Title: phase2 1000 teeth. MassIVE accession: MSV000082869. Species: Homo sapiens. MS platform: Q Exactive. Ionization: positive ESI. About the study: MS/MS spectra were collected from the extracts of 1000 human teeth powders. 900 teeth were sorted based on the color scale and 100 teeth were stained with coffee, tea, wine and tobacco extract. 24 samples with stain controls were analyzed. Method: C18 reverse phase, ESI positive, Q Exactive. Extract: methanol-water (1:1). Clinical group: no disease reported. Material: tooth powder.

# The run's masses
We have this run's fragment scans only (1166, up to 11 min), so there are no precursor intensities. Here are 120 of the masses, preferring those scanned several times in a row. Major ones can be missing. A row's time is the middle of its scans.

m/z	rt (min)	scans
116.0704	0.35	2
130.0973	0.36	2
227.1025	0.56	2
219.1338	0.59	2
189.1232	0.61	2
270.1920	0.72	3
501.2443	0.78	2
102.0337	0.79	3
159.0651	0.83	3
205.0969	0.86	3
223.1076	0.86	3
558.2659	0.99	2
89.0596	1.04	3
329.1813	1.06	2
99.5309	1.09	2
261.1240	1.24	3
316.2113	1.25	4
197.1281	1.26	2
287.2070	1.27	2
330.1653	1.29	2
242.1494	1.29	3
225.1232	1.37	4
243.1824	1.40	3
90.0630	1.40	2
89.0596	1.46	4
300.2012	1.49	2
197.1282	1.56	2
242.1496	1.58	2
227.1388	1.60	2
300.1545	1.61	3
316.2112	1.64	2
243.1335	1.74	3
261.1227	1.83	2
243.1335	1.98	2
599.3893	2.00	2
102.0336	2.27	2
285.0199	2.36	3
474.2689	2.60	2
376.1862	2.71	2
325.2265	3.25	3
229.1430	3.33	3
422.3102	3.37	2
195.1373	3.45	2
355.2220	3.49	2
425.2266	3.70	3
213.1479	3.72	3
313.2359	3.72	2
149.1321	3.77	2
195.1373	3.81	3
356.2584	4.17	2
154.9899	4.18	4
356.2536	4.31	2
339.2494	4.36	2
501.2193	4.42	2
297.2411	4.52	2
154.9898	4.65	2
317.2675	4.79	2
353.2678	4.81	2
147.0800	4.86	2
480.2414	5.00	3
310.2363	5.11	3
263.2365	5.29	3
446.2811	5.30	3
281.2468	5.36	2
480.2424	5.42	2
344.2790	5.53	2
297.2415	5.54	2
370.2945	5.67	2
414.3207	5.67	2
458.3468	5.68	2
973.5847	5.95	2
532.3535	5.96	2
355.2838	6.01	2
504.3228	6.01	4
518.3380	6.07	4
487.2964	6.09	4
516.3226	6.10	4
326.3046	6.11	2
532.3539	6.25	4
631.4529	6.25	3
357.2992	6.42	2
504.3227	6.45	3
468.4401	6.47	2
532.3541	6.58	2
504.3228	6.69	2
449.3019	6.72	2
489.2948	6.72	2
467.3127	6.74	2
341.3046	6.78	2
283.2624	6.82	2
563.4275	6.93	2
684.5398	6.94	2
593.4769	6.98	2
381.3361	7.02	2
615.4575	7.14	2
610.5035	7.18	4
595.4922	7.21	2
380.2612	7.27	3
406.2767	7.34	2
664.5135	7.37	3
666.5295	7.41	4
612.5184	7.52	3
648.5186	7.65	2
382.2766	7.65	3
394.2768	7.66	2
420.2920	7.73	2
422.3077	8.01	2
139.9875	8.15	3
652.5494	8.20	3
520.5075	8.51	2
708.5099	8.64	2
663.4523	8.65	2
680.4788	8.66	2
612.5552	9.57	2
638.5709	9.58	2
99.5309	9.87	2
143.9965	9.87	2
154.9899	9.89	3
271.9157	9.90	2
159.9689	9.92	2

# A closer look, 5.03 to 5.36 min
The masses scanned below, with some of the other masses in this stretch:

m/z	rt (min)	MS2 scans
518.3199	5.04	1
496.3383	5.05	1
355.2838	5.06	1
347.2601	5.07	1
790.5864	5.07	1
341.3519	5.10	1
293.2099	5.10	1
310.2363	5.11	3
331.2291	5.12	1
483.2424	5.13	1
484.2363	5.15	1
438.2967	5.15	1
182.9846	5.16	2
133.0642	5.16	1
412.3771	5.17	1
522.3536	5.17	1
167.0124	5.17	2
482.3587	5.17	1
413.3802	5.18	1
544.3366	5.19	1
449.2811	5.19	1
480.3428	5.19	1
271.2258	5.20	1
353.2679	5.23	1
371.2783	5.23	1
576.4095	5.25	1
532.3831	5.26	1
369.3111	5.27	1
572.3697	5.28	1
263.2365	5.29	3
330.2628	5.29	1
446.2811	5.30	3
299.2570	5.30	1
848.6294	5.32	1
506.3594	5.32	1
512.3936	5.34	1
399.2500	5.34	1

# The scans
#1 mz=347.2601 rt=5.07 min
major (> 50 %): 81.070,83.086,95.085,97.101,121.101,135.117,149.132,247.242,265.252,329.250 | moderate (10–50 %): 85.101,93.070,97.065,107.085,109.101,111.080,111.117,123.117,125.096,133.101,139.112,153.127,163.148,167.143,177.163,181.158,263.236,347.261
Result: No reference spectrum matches. Formula candidates: C19H39O3S+, score 0.70. Top candidate: [M+H]+ of C19H38O3S. If C19H39O3S+: assigned ions: 329.250 C19H37O2S+, 265.252 C18H33O+, 263.236 C18H31O+, 247.242 C18H31+, 181.158 C12H21O+, 177.163 C13H21+, 167.143 C11H19O+, 163.148 C12H19+, 153.127 C10H17O+, 149.132 C11H17+, 139.112 C9H15O+, 135.117 C10H15+, 133.101 C10H13+, 125.096 C8H13O+, 123.117 C9H15+, 121.101 C9H13+, 111.117 C8H15+, 111.080 C7H11O+, 109.101 C8H13+, 107.085 C8H11+, 97.101 C7H13+, 97.065 C6H9O+, 95.085 C7H11+, 93.070 C7H9+, 85.101 C6H13+, 83.086 C6H11+, 81.070 C6H9+. Neutral losses: H2O to 329.250.

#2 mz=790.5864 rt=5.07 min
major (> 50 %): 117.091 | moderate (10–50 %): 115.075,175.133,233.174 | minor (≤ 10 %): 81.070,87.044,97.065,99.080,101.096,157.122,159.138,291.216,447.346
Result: [M+NH4]+ of C39H80O14, probably CC(O)COC(C)COC(C)COC(C)COC(C)COC(C)COC(C)COC(C)COC(C)COC(C)COC(C)COC(C)COC(C)CO. (p = 0.76). Likely class: Organooxygen compounds.
Fragment ions:
- 87.044 C4H7O2+
- 97.065 C6H9O+
- 99.080 C6H11O+
- 101.096 C6H13O+
- 115.075 C6H11O2+
- 117.091 C6H13O2+
- 157.122 C9H17O2+
- 175.133 C9H19O3+
- 233.174 C12H25O4+
Structure candidates for C39H80O14 [M+NH4]+, most likely first:
- CC(O)COC(C)COC(C)COC(C)COC(C)COC(C)COC(C)COC(C)COC(C)COC(C)COC(C)COC(C)COC(C)CO 0.76
- other 0.24

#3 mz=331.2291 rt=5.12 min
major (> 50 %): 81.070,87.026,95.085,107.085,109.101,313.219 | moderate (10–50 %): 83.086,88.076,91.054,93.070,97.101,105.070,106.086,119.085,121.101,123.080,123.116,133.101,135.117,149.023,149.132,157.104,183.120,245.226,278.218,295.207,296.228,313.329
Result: Best ion formula, uncertain: C18H35O3S+. (p = 0.56).
Fragment ions:
- 81.070 C6H9+
- 83.086 C6H11+
- 87.026 C4H7S+
- 91.054 C7H7+
- 93.070 C7H9+
- 95.085 C7H11+
- 97.101 C7H13+
- 105.070 C8H9+
- 107.085 C8H11+
- 109.101 C8H13+
- 119.085 C9H11+
- 121.101 C9H13+
- 123.080 C8H11O+
- 123.116 C9H15+
- 133.101 C10H13+
- 135.117 C10H15+
- 149.132 C11H17+
- 157.104 C9H17S+ (C9H18O3 lost)
- 183.120 C11H19S+ (C7H16O3 lost)
- 245.226 C18H29+
- 313.219 C18H33O2S+ (H2O lost)

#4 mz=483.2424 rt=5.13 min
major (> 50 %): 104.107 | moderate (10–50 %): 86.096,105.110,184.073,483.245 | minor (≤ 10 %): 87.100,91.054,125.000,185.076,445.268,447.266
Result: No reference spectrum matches. Formula: undetermined. Small ions: 104.107 C5H14NO+, 86.096 C5H12N+.

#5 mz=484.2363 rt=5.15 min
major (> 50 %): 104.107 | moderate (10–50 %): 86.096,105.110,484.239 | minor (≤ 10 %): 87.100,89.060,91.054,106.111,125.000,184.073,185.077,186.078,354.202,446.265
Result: Best ion formula, uncertain: C27H40ClKNO2+. Another ion of the same compound would help confirm this. (p = 0.77).
Fragment ions:
- 86.096 C5H12N+
- 91.054 C7H7+
- 104.107 C5H14NO+
- 125.000 C4H6KO2+
- 484.239 precursor

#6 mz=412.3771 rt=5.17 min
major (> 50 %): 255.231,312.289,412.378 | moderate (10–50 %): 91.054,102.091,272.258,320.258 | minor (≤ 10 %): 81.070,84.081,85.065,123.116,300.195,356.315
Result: Likely formula C25H49NO3 ([M+H]+, ion C25H50NO3+). (p = 0.83). Likely class: Fatty Acyls. This scan alone may not settle the call.
Fragment ions:
- 85.065 C5H9O+
- 91.054 C7H7+
- 102.091 C5H12NO+
- 123.116 C9H15+
- 255.231 C16H31O2+ (C9H19NO lost)
- 272.258 C16H34NO2+ (C9H16O lost)
- 312.289 C19H38NO2+ (C6H12O lost)
- 412.378 precursor
Structure candidates for C25H49NO3 [M+H]+, most likely first:
- CCCCCCCCCCCCCC(=O)OCCN1C(C)(C)CC(O)CC1(C)C (in silico) 0.15
- other 0.85

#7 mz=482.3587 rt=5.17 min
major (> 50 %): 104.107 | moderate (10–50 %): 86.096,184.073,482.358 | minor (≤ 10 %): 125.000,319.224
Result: Probably LPC O-16:0, C24H52NO6P, as [M+H]+. (p = 0.84).
Fragment ions:
- 86.096 C5H12N+
- 104.107 C5H14NO+
- 125.000 C2H6O4P+
- 184.073 C5H15NO4P+
- 482.358 precursor

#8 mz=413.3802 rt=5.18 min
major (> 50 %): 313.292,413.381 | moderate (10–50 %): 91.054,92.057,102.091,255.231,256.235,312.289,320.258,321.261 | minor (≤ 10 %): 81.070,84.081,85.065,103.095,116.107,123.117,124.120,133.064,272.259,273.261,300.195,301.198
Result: Best ion formula, uncertain: C25H50NO3+. The selected precursor is its M+1 isotope peak.

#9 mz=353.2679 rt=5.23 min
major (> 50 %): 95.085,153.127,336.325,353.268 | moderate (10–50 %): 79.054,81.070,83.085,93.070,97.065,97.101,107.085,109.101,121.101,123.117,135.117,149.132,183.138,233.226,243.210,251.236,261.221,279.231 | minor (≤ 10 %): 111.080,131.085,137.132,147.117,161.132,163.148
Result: Composition C21H37O4+; not identified further. (p = 1.00).
Fragment ions:
- 79.054 C6H7+
- 81.070 C6H9+
- 83.085 C6H11+
- 93.070 C7H9+
- 95.085 C7H11+
- 97.065 C6H9O+
- 97.101 C7H13+
- 107.085 C8H11+
- 109.101 C8H13+
- 111.080 C7H11O+
- 121.101 C9H13+
- 123.117 C9H15+
- 131.085 C10H11+
- 135.117 C10H15+
- 137.132 C10H17+
- 147.117 C11H15+
- 149.132 C11H17+
- 153.127 C10H17O+
- 161.132 C12H17+ (C9H20O4 lost)
- 163.148 C12H19+ (C9H18O4 lost)
- 183.138 C11H19O2+ (C10H18O2 lost)
- 233.226 C17H29+ (C4H8O4 lost)
- 243.210 C18H27+
- 251.236 C17H31O+ (C4H6O3 lost)
- 261.221 C18H29O+ (C3H8O3 lost)
- 279.231 C18H31O2+ (C3H6O2 lost)
- 353.268 precursor

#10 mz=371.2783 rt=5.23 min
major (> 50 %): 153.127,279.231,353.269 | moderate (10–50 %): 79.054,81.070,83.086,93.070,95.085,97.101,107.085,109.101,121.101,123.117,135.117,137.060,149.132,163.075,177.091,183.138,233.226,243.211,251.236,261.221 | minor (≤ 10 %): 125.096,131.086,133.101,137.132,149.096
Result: Tentatively the lipid MG 18:2;O (C21H38O5, [M+H]+). (p = 0.62).
Fragment ions:
- 79.054 C6H7+
- 81.070 C6H9+
- 83.086 C6H11+
- 93.070 C7H9+
- 95.085 C7H11+
- 97.101 C7H13+
- 107.085 C8H11+
- 109.101 C8H13+
- 121.101 C9H13+
- 123.117 C9H15+
- 125.096 C8H13O+
- 131.086 C10H11+
- 133.101 C10H13+
- 135.117 C10H15+
- 137.060 C8H9O2+
- 137.132 C10H17+
- 149.096 C10H13O+
- 149.132 C11H17+
- 153.127 C10H17O+
- 163.075 C10H11O2+
- 177.091 C11H13O2+
- 183.138 C11H19O2+ (C10H20O3 lost)
- 233.226 C17H29+ (C4H10O5 lost)
- 243.211 C18H27+
- 251.236 C17H31O+ (C4H8O4 lost)
- 261.221 C18H29O+
- 279.231 C18H31O2+ (C3H8O3 lost)
- 353.269 C21H37O4+ (H2O lost)

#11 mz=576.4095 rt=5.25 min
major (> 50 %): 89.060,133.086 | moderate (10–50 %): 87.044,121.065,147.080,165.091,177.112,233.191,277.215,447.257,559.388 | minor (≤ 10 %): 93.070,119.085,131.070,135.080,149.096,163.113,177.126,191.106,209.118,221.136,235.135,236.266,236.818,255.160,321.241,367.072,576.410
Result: [M+NH4]+ of C30H54O9; best candidate, uncertain: Anapoe-X-114, CC(C)(C)CC(C)(C)c1ccc(OCCOCCOCCOCCOCCOCCOCCOCCO)cc1. (p = 0.53).
Fragment ions:
- 87.044 C4H7O2+
- 89.060 C4H9O2+
- 121.065 C8H9O+
- 133.086 C6H13O3+
- 147.080 C10H11O+
- 149.096 C10H13O+
- 165.091 C10H13O2+
- 177.112 C8H17O4+
- 209.118 C12H17O3+
- 233.191 C16H25O+
- 277.215 C18H29O2+
- 447.257 C22H39O9+ (C8H19N lost)
- 576.410 precursor
Structure candidates for C30H54O9 [M+NH4]+, most likely first:
- Anapoe-X-114, CC(C)(C)CC(C)(C)c1ccc(OCCOCCOCCOCCOCCOCCOCCOCCO)cc1 0.53
- CCCCCCCCc1ccc(OCCOCCOCCOCCOCCOCCOCCOCCO)cc1 0.11
- other 0.36

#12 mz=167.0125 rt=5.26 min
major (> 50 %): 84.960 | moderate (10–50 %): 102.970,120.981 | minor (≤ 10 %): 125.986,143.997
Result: Reads as inorganic or metal-containing ion. (p = 0.80)

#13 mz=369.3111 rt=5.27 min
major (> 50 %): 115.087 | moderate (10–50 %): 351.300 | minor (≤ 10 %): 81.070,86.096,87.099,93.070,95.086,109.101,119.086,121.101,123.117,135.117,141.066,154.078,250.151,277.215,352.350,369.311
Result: [M+H-H2O]+ of C21H42N2O4; a weak lead is 3-hydroxyhexadecanoyl ornithine, CCCCCCCCCCCCCC(O)CC(=O)NC(CCCN)C(=O)O or something close to it. (p = 0.62).
Fragment ions:
- 81.070 C6H9+
- 86.096 C5H12N+
- 95.086 C7H11+
- 115.087 C5H11N2O+
- 351.300 C21H39N2O2+ (H2O lost)
- 369.311 precursor
Structure candidates, most likely first:
- 3-hydroxyhexadecanoyl ornithine, CCCCCCCCCCCCCC(O)CC(=O)NC(CCCN)C(=O)O as [M+H-H2O]+ 0.06
- 3-hydroxy-N-[(3R)-2-oxopiperidin-3-yl]hexadecanamide, CCCCCCCCCCCCCC(O)CC(=O)NC1CCCNC1=O as [M+H]+ 0.05
- other 0.89

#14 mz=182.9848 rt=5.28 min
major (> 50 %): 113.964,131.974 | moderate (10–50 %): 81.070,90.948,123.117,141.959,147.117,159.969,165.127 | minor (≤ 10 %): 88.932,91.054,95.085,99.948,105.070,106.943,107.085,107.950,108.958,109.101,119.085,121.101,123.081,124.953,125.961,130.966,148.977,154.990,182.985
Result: Reads as inorganic or metal-containing ion. This scan alone may not settle the call. (p = 0.78)

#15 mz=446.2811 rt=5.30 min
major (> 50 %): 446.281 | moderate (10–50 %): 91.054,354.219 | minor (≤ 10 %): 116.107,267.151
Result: [M]+ of C27H41ClNO2; best candidate, uncertain: Strepthonium A, CC(C)(C)CC(C)(C)c1ccc(OCCOCC[N+](C)(C)Cc2ccccc2)c(Cl)c1. (p = 0.65). Likely class: Benzene and substituted derivatives.
Fragment ions:
- 91.054 C7H7+
- 267.151 C16H24ClO+ (C11H17NO lost)
- 354.219 C20H33ClNO2+ (C7H8 lost)
- 446.281 precursor
Structure candidates for C27H41ClNO2 [M]+, most likely first:
- Strepthonium A, CC(C)(C)CC(C)(C)c1ccc(OCCOCC[N+](C)(C)Cc2ccccc2)c(Cl)c1 0.65
- other 0.35

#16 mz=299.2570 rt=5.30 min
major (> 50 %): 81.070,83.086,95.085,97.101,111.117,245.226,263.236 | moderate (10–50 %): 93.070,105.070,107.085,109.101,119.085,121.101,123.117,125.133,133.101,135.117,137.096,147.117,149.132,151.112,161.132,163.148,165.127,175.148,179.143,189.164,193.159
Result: Likely formula C18H34O3 ([M+H]+, ion C18H35O3+). (p = 0.80).
Fragment ions:
- 81.070 C6H9+
- 83.086 C6H11+
- 93.070 C7H9+
- 95.085 C7H11+
- 97.101 C7H13+
- 105.070 C8H9+
- 107.085 C8H11+
- 109.101 C8H13+ (C10H22O3 lost)
- 111.117 C8H15+ (C10H20O3 lost)
- 119.085 C9H11+
- 121.101 C9H13+
- 123.117 C9H15+ (C9H20O3 lost)
- 125.133 C9H17+ (C9H18O3 lost)
- 133.101 C10H13+
- 135.117 C10H15+
- 137.096 C9H13O+
- 147.117 C11H15+
- 149.132 C11H17+
- 151.112 C10H15O+
- 161.132 C12H17+
- 163.148 C12H19+
- 245.226 C18H29+ (3 H2O lost)
- 263.236 C18H31O+ (2 H2O lost)
Structure candidates for C18H34O3 [M+H]+, most likely first:
- FA 18:1+1O, CCCCCCCCC1OC1CCCCCCCC(=O)O 0.31
- 10-Oxooctadecanoic acid, CCCCCCCCC(=O)CCCCCCCCC(=O)O 0.05
- 12-Oxooctadecanoic acid, CCCCCCC(=O)CCCCCCCCCCC(=O)O 0.04
- other 0.60

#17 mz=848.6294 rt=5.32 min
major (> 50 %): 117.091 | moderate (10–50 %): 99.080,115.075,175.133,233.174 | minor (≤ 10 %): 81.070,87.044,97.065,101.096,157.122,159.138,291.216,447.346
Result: [M+NH4]+ of C42H86O15, probably CC(O)COC(C)COC(C)COC(C)COC(C)COC(C)COC(C)COC(C)COC(C)COC(C)COC(C)COC(C)COC(C)COC(C)CO. (p = 0.78). Likely class: Organooxygen compounds.
Fragment ions:
- 87.044 C4H7O2+
- 97.065 C6H9O+
- 99.080 C6H11O+
- 101.096 C6H13O+
- 115.075 C6H11O2+
- 117.091 C6H13O2+
- 157.122 C9H17O2+
- 175.133 C9H19O3+
- 233.174 C12H25O4+
- 447.346 C28H47O4+
Structure candidates for C42H86O15 [M+NH4]+, most likely first:
- CC(O)COC(C)COC(C)COC(C)COC(C)COC(C)COC(C)COC(C)COC(C)COC(C)COC(C)COC(C)COC(C)COC(C)CO 0.78
- other 0.22

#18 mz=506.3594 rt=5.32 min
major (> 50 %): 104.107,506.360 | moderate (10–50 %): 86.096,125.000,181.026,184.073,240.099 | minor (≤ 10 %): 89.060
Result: Tentatively the lipid LPC O-18:2 (C26H52NO6P, [M+H]+). (p = 0.50).
Fragment ions:
- 86.096 C5H12N+
- 104.107 C5H14NO+
- 125.000 C2H6O4P+
- 181.026 C5H10O5P+
- 184.073 C5H15NO4P+
- 240.099 C8H19NO5P+
- 506.360 precursor

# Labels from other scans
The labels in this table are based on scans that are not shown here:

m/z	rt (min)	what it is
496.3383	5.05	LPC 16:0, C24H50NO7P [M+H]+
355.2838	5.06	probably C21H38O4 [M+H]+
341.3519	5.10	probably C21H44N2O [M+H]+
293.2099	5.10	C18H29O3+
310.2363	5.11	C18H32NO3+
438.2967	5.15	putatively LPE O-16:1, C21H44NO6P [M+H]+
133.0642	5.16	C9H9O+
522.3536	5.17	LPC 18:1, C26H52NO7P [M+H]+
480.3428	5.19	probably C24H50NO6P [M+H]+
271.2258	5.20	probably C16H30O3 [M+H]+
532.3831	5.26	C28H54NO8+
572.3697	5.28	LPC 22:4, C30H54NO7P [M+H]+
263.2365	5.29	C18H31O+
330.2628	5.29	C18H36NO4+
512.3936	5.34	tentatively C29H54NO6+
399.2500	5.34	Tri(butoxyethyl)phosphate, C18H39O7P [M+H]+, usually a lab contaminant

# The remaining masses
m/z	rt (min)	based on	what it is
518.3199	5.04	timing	probably [M+Na]+ of the molecule that gives 496.3383 (LPC 16:0)
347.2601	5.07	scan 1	not assigned
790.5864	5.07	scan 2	likely CC(O)COC(C)COC(C)COC(C)COC(C)COC(C)COC(C)COC(C)COC(C)COC(C)COC(C)COC(C)COC(C)CO, C39H80O14 [M+NH4]+, usually a lab contaminant
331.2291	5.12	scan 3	tentatively C18H35O3S+
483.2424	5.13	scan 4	not assigned
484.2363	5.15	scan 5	tentatively C27H40ClKNO2+
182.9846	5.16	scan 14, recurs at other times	probably an inorganic or metal-containing ion (perhaps background, or a peak's tail)
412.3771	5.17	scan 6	probably C25H49NO3 [M+H]+
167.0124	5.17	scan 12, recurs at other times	probably an inorganic or metal-containing ion (perhaps background, or a peak's tail)
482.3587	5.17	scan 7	likely LPC O-16:0, C24H52NO6P [M+H]+
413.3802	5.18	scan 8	perhaps an isotope peak of C25H50NO3+
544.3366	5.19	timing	probably [M+Na]+ of the molecule that gives 522.3536 (LPC 18:1)
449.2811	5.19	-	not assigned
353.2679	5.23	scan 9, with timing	probably [M+H-H2O]+ of the molecule that gives 371.2783 (tentatively MG 18:2;O)
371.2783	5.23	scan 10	tentatively MG 18:2;O, C21H38O5 [M+H]+
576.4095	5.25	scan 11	tentatively Anapoe-X-114, C30H54O9 [M+NH4]+, usually a lab contaminant
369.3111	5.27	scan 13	tentatively 3-hydroxyhexadecanoyl ornithine or an isomer, C21H42N2O4 [M+H-H2O]+
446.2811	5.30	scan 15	tentatively Strepthonium A, C27H41ClNO2 [M]+
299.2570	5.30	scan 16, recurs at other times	probably C18H34O3 [M+H]+ (perhaps background, or a peak's tail)
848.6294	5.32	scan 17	likely CC(O)COC(C)COC(C)COC(C)COC(C)COC(C)COC(C)COC(C)COC(C)COC(C)COC(C)COC(C)COC(C)COC(C)CO, C42H86O15 [M+NH4]+, usually a lab contaminant
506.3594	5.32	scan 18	tentatively LPC O-18:2, C26H52NO6P [M+H]+

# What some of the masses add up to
- At 5.05 min, 2 masses probably come from one molecule, LPC 16:0 (C24H50NO7P): 496.3383 [M+H]+ and 518.3199 [M+Na]+.
- At 5.17 min, 2 masses probably come from one molecule, LPC 18:1 (C26H52NO7P): 522.3536 [M+H]+ and 544.3366 [M+Na]+.
- At 5.23 min, 2 masses probably come from one molecule, tentatively MG 18:2;O (C21H38O5): 371.2783 [M+H]+ and 353.2679 [M+H-H2O]+.